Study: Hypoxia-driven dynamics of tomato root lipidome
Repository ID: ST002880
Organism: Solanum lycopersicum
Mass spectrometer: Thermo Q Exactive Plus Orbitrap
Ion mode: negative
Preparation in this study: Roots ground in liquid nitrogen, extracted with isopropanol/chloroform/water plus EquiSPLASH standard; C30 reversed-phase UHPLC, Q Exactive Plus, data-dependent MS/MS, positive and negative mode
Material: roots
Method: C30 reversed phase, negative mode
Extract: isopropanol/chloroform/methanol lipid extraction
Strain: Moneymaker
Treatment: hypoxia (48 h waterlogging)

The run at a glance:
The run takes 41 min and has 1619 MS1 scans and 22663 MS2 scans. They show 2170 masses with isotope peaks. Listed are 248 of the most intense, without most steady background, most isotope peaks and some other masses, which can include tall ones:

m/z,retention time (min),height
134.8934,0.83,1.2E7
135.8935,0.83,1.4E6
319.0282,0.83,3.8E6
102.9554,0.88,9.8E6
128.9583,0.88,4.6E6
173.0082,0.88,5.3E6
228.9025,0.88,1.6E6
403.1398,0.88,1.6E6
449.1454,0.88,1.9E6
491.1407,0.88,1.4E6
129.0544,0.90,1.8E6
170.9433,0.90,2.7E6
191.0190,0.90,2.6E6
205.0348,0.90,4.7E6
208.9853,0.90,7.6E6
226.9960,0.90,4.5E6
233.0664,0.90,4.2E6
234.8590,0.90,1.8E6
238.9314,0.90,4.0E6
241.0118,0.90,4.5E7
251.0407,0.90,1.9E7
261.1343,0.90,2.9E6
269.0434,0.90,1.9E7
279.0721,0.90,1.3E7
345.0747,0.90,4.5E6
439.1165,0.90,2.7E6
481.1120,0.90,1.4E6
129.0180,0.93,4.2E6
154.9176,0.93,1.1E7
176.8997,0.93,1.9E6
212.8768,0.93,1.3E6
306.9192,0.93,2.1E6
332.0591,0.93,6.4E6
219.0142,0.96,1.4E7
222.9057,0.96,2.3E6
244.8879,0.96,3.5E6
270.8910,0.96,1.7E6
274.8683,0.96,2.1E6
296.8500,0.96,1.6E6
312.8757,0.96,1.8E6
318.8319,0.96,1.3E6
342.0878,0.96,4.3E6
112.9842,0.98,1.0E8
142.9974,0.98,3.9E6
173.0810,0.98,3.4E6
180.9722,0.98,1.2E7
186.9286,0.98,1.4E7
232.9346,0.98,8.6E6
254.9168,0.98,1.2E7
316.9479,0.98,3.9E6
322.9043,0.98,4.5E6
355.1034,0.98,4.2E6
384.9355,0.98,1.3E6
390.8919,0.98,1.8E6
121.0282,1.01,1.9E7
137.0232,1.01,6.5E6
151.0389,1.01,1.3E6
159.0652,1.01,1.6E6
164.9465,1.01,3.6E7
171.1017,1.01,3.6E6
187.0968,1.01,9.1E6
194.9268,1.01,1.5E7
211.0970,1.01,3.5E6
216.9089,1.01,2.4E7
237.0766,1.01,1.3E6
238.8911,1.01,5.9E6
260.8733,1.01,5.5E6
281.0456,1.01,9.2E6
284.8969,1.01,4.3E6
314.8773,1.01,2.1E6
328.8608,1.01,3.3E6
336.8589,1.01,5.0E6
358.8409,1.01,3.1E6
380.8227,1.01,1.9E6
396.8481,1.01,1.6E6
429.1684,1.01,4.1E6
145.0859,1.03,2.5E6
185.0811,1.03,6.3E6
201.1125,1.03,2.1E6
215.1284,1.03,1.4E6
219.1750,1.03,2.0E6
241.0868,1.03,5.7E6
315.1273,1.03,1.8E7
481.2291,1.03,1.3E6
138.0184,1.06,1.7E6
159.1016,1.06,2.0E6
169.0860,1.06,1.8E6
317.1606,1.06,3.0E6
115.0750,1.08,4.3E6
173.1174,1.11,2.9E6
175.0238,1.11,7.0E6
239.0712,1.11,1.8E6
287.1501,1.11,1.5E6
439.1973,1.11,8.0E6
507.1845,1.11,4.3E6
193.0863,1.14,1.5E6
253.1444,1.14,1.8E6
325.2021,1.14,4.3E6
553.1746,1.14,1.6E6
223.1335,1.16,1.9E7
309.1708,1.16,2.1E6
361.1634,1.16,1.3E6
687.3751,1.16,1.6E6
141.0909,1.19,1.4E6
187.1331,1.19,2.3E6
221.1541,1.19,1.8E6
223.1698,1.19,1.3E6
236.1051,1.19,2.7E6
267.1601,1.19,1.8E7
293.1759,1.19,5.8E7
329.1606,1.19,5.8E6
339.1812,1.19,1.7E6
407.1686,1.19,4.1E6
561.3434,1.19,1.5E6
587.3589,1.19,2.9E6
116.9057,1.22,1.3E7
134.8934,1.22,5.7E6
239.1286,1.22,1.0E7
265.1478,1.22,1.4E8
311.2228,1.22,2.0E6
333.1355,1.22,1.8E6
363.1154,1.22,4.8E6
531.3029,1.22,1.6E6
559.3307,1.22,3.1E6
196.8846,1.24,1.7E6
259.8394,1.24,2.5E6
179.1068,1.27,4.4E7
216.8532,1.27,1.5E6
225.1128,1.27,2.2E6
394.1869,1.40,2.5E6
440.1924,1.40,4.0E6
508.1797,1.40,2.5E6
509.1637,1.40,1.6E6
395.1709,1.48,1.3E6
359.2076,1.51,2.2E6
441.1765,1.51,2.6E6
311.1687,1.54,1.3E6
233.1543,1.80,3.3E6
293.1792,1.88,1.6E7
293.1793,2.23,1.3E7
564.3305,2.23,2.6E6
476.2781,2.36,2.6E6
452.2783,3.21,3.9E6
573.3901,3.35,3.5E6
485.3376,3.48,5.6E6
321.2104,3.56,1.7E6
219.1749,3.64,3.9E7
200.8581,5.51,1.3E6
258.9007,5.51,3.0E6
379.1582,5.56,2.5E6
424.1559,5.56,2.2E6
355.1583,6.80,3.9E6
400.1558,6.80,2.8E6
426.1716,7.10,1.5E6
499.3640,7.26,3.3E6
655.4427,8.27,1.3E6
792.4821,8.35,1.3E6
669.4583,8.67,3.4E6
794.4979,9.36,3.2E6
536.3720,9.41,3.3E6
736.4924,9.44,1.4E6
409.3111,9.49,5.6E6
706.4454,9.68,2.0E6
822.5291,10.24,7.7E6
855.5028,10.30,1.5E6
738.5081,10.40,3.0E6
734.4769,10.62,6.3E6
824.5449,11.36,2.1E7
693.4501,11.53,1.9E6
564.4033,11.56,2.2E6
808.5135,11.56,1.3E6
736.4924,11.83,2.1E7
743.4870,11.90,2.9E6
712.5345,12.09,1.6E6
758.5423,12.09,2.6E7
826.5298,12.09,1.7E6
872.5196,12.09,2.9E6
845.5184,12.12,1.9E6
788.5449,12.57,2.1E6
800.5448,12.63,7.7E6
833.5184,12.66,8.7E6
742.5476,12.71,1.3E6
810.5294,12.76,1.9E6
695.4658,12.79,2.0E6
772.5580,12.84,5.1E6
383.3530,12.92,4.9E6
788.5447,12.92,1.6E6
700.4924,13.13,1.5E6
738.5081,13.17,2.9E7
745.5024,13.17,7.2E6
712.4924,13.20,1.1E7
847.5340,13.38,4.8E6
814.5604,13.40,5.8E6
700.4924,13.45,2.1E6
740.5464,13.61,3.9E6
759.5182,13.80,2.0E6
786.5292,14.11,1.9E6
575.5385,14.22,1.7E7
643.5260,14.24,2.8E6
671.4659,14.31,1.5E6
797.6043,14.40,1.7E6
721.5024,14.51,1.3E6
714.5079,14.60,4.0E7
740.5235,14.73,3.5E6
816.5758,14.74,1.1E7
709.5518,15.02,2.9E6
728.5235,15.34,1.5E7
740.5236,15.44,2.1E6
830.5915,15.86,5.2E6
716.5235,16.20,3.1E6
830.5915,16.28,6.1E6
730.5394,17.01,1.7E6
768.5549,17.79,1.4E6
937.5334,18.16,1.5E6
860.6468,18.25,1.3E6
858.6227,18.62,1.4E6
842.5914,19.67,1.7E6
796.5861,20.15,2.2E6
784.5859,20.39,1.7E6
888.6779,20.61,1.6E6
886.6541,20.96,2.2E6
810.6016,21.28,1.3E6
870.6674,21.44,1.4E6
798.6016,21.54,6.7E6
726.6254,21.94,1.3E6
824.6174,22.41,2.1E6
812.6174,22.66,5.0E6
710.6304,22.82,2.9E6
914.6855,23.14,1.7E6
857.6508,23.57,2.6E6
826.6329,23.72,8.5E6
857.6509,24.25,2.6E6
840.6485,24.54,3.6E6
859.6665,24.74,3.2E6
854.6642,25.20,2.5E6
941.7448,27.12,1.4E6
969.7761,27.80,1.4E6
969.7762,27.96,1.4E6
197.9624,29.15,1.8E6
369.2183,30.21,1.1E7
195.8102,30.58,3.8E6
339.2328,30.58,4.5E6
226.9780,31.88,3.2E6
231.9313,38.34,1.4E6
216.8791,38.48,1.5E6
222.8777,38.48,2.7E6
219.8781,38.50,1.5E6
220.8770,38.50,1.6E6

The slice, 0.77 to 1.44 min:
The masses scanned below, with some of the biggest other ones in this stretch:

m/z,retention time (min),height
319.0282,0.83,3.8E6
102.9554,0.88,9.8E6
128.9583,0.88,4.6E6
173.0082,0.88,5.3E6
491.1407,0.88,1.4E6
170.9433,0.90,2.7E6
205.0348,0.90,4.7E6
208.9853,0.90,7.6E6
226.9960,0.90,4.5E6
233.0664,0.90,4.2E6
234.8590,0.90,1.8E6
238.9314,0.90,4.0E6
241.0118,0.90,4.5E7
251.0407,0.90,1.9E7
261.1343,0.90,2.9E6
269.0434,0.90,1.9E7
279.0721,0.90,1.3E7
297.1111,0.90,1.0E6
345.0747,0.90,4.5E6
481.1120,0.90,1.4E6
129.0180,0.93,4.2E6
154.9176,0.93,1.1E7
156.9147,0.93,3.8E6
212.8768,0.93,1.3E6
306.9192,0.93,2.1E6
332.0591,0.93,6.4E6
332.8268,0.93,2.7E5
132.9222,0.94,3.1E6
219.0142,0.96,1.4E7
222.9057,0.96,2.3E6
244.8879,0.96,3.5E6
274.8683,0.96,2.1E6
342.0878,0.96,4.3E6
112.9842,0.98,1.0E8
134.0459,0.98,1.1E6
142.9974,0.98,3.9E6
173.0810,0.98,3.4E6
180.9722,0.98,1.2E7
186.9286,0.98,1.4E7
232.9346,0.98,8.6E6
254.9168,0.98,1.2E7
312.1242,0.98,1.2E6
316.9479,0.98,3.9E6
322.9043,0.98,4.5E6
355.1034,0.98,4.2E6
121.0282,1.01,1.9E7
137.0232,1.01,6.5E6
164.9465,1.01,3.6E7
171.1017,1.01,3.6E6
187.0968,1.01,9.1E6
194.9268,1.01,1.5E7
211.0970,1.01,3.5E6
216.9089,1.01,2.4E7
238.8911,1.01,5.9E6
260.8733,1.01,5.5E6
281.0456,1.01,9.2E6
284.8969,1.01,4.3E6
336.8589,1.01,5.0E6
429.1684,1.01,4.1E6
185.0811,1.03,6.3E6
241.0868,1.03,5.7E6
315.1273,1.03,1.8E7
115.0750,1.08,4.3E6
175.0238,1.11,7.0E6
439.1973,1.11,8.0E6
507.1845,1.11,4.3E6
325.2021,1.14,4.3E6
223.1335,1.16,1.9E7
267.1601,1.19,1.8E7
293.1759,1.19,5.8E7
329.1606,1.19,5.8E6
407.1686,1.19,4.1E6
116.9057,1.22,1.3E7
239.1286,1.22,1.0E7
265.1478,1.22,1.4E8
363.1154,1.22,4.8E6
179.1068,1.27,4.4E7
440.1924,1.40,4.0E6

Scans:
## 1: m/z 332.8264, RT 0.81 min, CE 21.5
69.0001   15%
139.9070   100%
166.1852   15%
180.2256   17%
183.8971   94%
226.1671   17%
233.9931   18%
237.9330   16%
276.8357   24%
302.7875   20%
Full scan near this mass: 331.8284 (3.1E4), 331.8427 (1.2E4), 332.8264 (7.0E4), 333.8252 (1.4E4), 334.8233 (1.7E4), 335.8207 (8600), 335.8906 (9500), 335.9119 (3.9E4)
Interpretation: Reads as inorganic or metal-containing ion. Estimated probability 0.80.

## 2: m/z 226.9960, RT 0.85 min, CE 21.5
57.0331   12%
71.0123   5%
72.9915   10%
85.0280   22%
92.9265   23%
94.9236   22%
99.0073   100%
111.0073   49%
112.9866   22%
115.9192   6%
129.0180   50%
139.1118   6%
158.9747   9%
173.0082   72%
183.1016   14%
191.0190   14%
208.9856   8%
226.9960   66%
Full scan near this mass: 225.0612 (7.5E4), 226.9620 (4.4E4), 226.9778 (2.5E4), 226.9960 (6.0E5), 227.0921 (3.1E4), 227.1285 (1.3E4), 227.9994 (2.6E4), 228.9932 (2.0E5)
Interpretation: Tentative composition C6H8ClO7-. Another ion of the same compound would help confirm this.

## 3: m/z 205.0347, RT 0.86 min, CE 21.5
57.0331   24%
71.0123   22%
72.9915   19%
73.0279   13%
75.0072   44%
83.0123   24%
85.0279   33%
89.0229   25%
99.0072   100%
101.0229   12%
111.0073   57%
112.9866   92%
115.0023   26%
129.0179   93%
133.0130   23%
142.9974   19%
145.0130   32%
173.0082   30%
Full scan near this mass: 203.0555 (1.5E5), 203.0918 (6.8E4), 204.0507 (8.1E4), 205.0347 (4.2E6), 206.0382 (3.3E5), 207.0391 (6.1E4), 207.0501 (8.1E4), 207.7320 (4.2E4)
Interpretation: Tentative composition C7H9O7-. Another ion of the same compound would help confirm this.

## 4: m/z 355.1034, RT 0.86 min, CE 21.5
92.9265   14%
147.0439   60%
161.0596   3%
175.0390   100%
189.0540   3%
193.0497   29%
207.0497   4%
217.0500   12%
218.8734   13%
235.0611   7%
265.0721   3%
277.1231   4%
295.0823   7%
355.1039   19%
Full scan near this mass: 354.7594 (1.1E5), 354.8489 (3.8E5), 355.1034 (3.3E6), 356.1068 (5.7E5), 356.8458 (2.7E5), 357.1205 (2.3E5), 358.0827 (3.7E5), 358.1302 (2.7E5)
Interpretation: Likely 1-O-trans-cinnamoyl-beta-D-glucopyranose, O=C(C=Cc1ccccc1)OC1OC(CO)C(O)C(O)C1O or a close isomer (C15H18O7, [M+HCOO]-). A better scan would help confirm this. Estimated probability 0.77.
Fragment ions: 355.1039 C16H19O9- (precursor); 295.0823 C14H15O7-; 235.0611 C12H11O5-; 217.0500 C12H9O4-; 193.0497 C10H9O4-; 175.0390 C10H7O3-
Ranked candidates for C15H18O7 [M+HCOO]-: 1-O-trans-cinnamoyl-beta-D-glucopyranose, O=C(C=Cc1ccccc1)OC1OC(CO)C(O)C(O)C1O 40%; O=C(C=Cc1ccccc1)OCC(=O)C(O)C(O)C(O)CO 3%; other 57%

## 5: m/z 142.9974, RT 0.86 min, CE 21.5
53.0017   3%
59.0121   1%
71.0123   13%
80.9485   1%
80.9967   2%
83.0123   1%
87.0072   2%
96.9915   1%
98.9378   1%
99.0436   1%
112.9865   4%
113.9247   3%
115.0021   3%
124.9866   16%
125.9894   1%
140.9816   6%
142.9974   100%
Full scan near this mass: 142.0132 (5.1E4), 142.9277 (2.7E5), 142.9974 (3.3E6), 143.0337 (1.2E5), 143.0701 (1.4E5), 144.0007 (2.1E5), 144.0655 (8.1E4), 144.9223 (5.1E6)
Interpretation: Precursor loses H2O to 124.9866, CO to 115.0021, CH2O to 112.9865. Formula: undetermined. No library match.

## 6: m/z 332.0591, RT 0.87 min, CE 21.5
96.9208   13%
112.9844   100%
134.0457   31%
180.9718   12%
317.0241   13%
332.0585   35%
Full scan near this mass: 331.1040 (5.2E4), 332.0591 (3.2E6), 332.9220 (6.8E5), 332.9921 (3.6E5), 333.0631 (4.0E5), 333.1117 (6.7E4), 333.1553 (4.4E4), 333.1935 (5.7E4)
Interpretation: Reads as inorganic or metal-containing ion. Estimated probability 0.80.

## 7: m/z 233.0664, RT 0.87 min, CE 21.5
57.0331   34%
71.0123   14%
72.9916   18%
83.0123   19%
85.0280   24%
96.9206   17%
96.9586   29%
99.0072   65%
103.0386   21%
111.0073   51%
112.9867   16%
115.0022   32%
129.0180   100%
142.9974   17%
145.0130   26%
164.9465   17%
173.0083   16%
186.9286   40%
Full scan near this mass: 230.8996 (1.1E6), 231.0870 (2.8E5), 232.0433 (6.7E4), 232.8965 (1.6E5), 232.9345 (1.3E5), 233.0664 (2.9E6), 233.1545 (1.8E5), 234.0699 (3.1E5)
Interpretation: C9H13O7-; most likely C9H14O7 as [M-H]-. No structure assigned.

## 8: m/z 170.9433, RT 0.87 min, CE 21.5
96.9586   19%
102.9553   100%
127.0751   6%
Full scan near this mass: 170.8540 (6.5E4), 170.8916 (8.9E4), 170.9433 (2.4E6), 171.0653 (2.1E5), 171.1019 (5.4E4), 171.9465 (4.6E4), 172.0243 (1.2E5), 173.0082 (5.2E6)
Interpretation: Reads as inorganic or metal-containing ion. Estimated probability 0.80.

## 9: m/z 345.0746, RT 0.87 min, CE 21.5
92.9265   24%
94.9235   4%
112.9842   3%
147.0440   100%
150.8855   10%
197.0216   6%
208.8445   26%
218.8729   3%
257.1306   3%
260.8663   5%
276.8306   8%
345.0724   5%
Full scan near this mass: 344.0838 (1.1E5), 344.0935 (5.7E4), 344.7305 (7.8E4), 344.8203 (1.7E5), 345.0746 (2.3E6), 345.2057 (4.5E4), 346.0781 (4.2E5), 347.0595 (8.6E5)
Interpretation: Ion formula C15H18ClO7-; adduct and structure open.

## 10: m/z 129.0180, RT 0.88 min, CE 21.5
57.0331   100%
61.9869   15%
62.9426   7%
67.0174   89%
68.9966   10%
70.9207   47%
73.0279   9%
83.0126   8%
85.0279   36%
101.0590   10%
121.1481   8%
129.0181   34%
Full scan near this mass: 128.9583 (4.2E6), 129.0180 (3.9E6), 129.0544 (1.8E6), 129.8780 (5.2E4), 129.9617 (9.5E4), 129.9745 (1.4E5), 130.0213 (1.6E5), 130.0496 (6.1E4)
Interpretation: Precursor loses CO2 to 85.0279. Formula: undetermined. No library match. The spectrum may be mixed.

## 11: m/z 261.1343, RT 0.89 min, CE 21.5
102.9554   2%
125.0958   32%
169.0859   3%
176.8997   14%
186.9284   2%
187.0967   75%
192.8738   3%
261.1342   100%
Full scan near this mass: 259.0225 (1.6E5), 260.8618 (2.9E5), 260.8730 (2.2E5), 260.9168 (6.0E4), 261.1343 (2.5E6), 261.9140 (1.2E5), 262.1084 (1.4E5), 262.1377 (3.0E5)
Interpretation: Tentative composition C12H21O6-. A better scan would help confirm this. Estimated probability 0.88.
Fragment ions: 261.1342 C12H21O6- (precursor); 187.0967 C9H15O4-

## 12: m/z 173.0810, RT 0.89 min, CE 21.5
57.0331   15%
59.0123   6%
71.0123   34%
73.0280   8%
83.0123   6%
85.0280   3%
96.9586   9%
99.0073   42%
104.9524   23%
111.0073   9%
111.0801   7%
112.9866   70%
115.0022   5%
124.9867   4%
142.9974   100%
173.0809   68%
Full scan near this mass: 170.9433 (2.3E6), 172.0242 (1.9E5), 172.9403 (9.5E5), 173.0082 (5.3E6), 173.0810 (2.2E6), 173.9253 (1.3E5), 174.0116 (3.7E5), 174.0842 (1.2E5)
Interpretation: Reads as inorganic or metal-containing ion. A better scan would help confirm this. Estimated probability 0.78. The spectrum may be mixed.

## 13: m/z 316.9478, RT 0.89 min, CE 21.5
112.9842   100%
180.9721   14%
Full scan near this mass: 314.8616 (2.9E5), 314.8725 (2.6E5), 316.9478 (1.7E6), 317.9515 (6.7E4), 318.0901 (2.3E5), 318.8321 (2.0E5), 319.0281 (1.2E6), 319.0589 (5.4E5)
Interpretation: Likely salt cluster ion: C5HO6F6Na2-. Estimated probability 0.95.

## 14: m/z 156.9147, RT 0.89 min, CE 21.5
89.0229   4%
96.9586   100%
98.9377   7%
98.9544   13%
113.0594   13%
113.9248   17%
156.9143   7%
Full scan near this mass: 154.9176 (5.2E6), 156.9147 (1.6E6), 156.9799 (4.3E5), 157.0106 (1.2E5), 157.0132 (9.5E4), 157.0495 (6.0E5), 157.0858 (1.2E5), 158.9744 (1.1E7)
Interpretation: Reads as inorganic or metal-containing ion. Estimated probability 0.80.

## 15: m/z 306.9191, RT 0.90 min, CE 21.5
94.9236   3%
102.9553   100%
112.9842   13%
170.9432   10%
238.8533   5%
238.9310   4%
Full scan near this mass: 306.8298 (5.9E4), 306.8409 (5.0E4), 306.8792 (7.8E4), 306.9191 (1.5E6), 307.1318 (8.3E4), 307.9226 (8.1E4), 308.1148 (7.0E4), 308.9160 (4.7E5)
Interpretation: Reads as inorganic or metal-containing ion. Estimated probability 0.80.

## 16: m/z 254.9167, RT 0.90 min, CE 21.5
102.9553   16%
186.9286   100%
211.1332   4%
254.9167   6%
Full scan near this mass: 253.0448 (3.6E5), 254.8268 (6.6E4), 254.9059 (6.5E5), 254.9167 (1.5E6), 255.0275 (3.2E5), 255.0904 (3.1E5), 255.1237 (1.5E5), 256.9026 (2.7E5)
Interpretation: Reads as inorganic or metal-containing ion. Estimated probability 0.80.

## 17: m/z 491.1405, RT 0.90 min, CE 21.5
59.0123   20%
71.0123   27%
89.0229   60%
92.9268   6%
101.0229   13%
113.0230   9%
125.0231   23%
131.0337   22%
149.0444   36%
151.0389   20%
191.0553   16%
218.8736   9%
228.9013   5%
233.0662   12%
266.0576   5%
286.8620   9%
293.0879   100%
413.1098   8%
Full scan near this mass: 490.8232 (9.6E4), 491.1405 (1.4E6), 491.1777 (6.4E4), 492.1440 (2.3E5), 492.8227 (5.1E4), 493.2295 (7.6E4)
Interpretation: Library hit: Gaultherin; C19H26O12; [M+HCOO]-; COC(=O)c1ccccc1OC1OC(COC2OCC(O)C(O)C2O)C(O)C(O)C1O. Stereochemistry is not determined.
Fragment ions: 413.1098 C18H21O11-; 293.0879 C11H17O9-; 233.0662 C9H13O7-; 191.0553 C7H11O6-; 149.0444 C5H9O5-

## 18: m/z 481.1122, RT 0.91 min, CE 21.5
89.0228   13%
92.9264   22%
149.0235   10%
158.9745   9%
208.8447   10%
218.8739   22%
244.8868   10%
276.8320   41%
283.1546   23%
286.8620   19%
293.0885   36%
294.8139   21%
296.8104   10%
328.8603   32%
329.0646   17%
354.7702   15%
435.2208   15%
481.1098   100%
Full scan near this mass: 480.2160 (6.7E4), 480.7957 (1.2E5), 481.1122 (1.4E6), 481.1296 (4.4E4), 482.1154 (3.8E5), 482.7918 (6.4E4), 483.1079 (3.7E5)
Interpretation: Appears at about the same time as scan 17, and together they fit one molecule, C19H26O12, as [M+HCOO]- there and [M+Cl]- here. That would make the ion C19H26ClO12-.

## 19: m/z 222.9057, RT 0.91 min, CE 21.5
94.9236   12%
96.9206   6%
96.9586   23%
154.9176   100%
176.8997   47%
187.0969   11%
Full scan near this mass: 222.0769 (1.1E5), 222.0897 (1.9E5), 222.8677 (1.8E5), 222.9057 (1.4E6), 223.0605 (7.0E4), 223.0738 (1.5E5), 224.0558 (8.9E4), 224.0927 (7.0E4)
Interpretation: Reads as inorganic or metal-containing ion. Estimated probability 0.80.

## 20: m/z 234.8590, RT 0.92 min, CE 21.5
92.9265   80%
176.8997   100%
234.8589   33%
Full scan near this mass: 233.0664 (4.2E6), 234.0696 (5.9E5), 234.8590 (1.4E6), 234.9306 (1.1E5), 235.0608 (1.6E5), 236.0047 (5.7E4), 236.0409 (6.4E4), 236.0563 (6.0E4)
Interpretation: Reads as inorganic or metal-containing ion. Estimated probability 0.80.

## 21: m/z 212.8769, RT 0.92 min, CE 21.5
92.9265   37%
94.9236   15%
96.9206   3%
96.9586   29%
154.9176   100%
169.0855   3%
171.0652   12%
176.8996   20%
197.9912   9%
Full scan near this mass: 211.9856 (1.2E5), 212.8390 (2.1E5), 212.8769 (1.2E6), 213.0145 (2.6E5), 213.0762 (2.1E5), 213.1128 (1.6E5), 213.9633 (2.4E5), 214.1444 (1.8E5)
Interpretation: Reads as inorganic or metal-containing ion. Estimated probability 0.80.

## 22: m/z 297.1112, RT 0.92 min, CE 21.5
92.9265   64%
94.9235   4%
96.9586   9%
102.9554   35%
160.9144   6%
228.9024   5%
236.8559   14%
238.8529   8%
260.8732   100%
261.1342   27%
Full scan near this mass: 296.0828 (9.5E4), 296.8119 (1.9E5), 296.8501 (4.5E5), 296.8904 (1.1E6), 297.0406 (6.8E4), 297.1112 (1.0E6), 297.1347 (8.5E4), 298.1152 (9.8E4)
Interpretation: Tentative composition C12H22ClO6-. Another ion of the same compound would help confirm this. Much of the strong signal is not assigned to this ion. The spectrum may be mixed.

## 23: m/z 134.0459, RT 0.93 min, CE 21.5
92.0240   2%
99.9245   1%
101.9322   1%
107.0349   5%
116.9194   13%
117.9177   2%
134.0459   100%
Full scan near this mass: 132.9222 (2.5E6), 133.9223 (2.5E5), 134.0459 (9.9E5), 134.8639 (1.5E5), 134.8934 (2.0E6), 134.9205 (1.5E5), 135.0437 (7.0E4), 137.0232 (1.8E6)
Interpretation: Tentative composition C4H8NO4-. A better scan would help confirm this.

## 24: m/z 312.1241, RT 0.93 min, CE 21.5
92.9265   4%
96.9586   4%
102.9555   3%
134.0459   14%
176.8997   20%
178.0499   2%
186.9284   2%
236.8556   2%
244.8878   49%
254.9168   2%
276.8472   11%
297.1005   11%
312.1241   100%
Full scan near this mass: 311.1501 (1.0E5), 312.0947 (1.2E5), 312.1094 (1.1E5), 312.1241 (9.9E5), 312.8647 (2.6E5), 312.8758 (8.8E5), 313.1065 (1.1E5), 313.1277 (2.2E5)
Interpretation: Ion formula C18H18NO4-; adduct and structure open.

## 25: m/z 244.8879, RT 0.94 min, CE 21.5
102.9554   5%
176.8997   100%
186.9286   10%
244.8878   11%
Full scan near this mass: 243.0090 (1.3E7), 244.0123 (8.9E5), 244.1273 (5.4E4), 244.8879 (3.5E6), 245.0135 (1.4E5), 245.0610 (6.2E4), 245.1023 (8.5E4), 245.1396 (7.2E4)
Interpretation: Reads as inorganic or metal-containing ion. Estimated probability 0.80.

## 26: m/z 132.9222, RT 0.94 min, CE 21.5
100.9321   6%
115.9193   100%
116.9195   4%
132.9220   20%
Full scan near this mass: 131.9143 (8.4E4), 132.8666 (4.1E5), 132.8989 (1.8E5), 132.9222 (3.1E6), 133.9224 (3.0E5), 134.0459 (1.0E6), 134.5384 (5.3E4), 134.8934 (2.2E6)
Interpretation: Reads as inorganic or metal-containing ion. A better scan would help confirm this. Estimated probability 0.78.

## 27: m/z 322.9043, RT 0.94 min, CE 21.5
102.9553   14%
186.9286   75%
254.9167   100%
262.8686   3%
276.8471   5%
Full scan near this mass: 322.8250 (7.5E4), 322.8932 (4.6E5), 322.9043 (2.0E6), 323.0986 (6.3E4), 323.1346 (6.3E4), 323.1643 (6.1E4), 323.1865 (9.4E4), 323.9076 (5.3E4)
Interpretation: Reads as inorganic or metal-containing ion. Estimated probability 0.80.

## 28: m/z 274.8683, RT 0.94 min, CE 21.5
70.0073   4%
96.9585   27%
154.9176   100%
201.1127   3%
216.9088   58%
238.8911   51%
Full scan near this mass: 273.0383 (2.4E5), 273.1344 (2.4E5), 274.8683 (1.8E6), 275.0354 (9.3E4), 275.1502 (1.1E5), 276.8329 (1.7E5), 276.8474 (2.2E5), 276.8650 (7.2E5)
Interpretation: Reads as inorganic or metal-containing ion. Estimated probability 0.80.

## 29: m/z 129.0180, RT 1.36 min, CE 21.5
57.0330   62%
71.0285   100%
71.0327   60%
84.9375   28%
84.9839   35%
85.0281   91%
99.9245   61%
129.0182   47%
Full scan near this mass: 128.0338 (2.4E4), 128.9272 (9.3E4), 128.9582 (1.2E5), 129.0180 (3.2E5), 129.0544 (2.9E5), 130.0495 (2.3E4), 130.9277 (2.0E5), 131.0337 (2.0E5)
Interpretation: Reads as inorganic or metal-containing ion. A better scan would help confirm this. Estimated probability 0.78. The spectrum may be mixed.

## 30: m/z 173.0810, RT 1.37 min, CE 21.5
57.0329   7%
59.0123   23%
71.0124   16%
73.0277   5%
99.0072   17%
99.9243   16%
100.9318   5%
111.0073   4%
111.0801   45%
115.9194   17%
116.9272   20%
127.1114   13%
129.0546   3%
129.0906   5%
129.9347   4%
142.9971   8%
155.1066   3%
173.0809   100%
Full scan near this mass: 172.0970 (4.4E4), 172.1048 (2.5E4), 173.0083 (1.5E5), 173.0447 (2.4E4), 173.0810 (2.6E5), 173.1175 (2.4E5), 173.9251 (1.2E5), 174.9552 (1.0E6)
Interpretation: Reads as inorganic or metal-containing ion. A better scan would help confirm this. Estimated probability 0.78. The spectrum may be mixed.

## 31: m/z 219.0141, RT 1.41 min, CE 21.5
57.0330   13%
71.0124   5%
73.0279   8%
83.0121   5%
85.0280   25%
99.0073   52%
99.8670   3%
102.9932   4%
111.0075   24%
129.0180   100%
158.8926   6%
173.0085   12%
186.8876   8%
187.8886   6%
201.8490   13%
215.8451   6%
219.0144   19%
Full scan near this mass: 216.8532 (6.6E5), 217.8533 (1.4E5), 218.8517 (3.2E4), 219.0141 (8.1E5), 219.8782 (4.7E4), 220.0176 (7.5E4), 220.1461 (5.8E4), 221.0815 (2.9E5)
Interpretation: Tentative composition C7H7O8-.

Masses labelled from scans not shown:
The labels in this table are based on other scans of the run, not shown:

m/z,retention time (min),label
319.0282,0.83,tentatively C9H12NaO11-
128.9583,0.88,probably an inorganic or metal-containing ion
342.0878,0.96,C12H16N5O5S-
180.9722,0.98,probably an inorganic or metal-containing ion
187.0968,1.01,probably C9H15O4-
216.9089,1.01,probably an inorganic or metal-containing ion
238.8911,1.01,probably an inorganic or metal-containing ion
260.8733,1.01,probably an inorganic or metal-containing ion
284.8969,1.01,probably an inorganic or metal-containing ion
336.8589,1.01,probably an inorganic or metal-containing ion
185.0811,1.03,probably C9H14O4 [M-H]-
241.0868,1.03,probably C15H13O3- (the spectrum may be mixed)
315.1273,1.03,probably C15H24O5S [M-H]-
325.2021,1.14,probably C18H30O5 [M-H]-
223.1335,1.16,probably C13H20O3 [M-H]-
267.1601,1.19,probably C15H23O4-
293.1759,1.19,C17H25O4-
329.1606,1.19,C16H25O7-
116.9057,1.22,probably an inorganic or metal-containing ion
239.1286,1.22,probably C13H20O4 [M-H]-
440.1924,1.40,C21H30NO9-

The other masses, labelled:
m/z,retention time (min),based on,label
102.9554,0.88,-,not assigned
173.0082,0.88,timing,probably an in-source fragment of the molecule that gives 233.0664 (C9H14O7)
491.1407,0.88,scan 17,"putatively Gaultherin or an isomer, C19H26O12 [M+HCOO]-"
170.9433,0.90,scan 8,probably an inorganic or metal-containing ion
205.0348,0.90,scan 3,"tentatively C7H9O7-, which with 251.0407 and 241.0118 fits [M-H]- of C7H10O7"
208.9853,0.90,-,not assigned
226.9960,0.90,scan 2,tentatively C6H8ClO7-
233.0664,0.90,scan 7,probably C9H14O7 [M-H]-
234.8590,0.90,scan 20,probably an inorganic or metal-containing ion
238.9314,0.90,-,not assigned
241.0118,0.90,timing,probably [M+Cl]- of the molecule that gives 205.0348 (tentatively C7H10O7)
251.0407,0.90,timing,probably [M+HCOO]- of the molecule that gives 205.0348 (tentatively C7H10O7)
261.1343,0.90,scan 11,tentatively C12H21O6-
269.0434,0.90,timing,probably [M+Cl]- of the molecule that gives 233.0664 (C9H14O7)
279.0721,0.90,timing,probably [M+HCOO]- of the molecule that gives 233.0664 (C9H14O7)
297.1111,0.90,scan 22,tentatively C12H22ClO6- (the spectrum may be mixed)
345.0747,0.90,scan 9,probably C15H18ClO7-
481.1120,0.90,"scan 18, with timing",probably [M+Cl]- of the molecule that gives 491.1407 (putatively Gaultherin or an isomer)
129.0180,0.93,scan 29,probably an inorganic or metal-containing ion
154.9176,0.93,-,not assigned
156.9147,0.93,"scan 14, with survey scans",probably an isotope peak of 154.9176
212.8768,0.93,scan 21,probably an inorganic or metal-containing ion
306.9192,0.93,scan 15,probably an inorganic or metal-containing ion
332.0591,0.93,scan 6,probably an inorganic or metal-containing ion
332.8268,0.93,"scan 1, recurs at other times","probably an inorganic or metal-containing ion (perhaps background, or a peak's tail)"
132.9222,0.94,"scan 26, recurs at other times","probably an inorganic or metal-containing ion (perhaps background, or a peak's tail)"
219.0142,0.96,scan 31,tentatively C7H7O8-
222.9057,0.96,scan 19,probably an inorganic or metal-containing ion
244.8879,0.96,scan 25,probably an inorganic or metal-containing ion
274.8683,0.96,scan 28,probably an inorganic or metal-containing ion
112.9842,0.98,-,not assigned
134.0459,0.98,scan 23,tentatively C4H8NO4-
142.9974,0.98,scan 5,not assigned
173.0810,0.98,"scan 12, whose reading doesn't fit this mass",not assigned
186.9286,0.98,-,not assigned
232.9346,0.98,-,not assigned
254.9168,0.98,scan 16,probably an inorganic or metal-containing ion
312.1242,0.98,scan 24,probably C18H18NO4-
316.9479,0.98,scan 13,probably a salt cluster ion
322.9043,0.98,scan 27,probably an inorganic or metal-containing ion
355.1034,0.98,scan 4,"likely 1-O-trans-cinnamoyl-beta-D-glucopyranose or an isomer, C15H18O7 [M+HCOO]-"
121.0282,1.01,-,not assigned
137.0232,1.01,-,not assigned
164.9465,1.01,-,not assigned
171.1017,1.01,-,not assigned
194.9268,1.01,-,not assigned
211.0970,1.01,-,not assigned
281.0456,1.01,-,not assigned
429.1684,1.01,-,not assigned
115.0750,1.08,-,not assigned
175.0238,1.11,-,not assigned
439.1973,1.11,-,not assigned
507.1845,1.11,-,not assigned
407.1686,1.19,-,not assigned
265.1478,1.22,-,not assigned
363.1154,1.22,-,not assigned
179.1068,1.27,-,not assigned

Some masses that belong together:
- At 0.88 min, 2 masses probably come from one molecule, putatively Gaultherin or an isomer (C19H26O12): 491.1407 [M+HCOO]- and 481.1120 [M+Cl]-.
- At 0.90 min, 4 masses probably come from one molecule, C9H14O7: 233.0664 [M-H]-, 279.0721 [M+HCOO]-, 269.0434 [M+Cl]- and 173.0082 fragment.
- At 0.90 min, 3 masses probably come from one molecule, C7H10O7: 205.0348 [M-H]-, 251.0407 [M+HCOO]- and 241.0118 [M+Cl]-.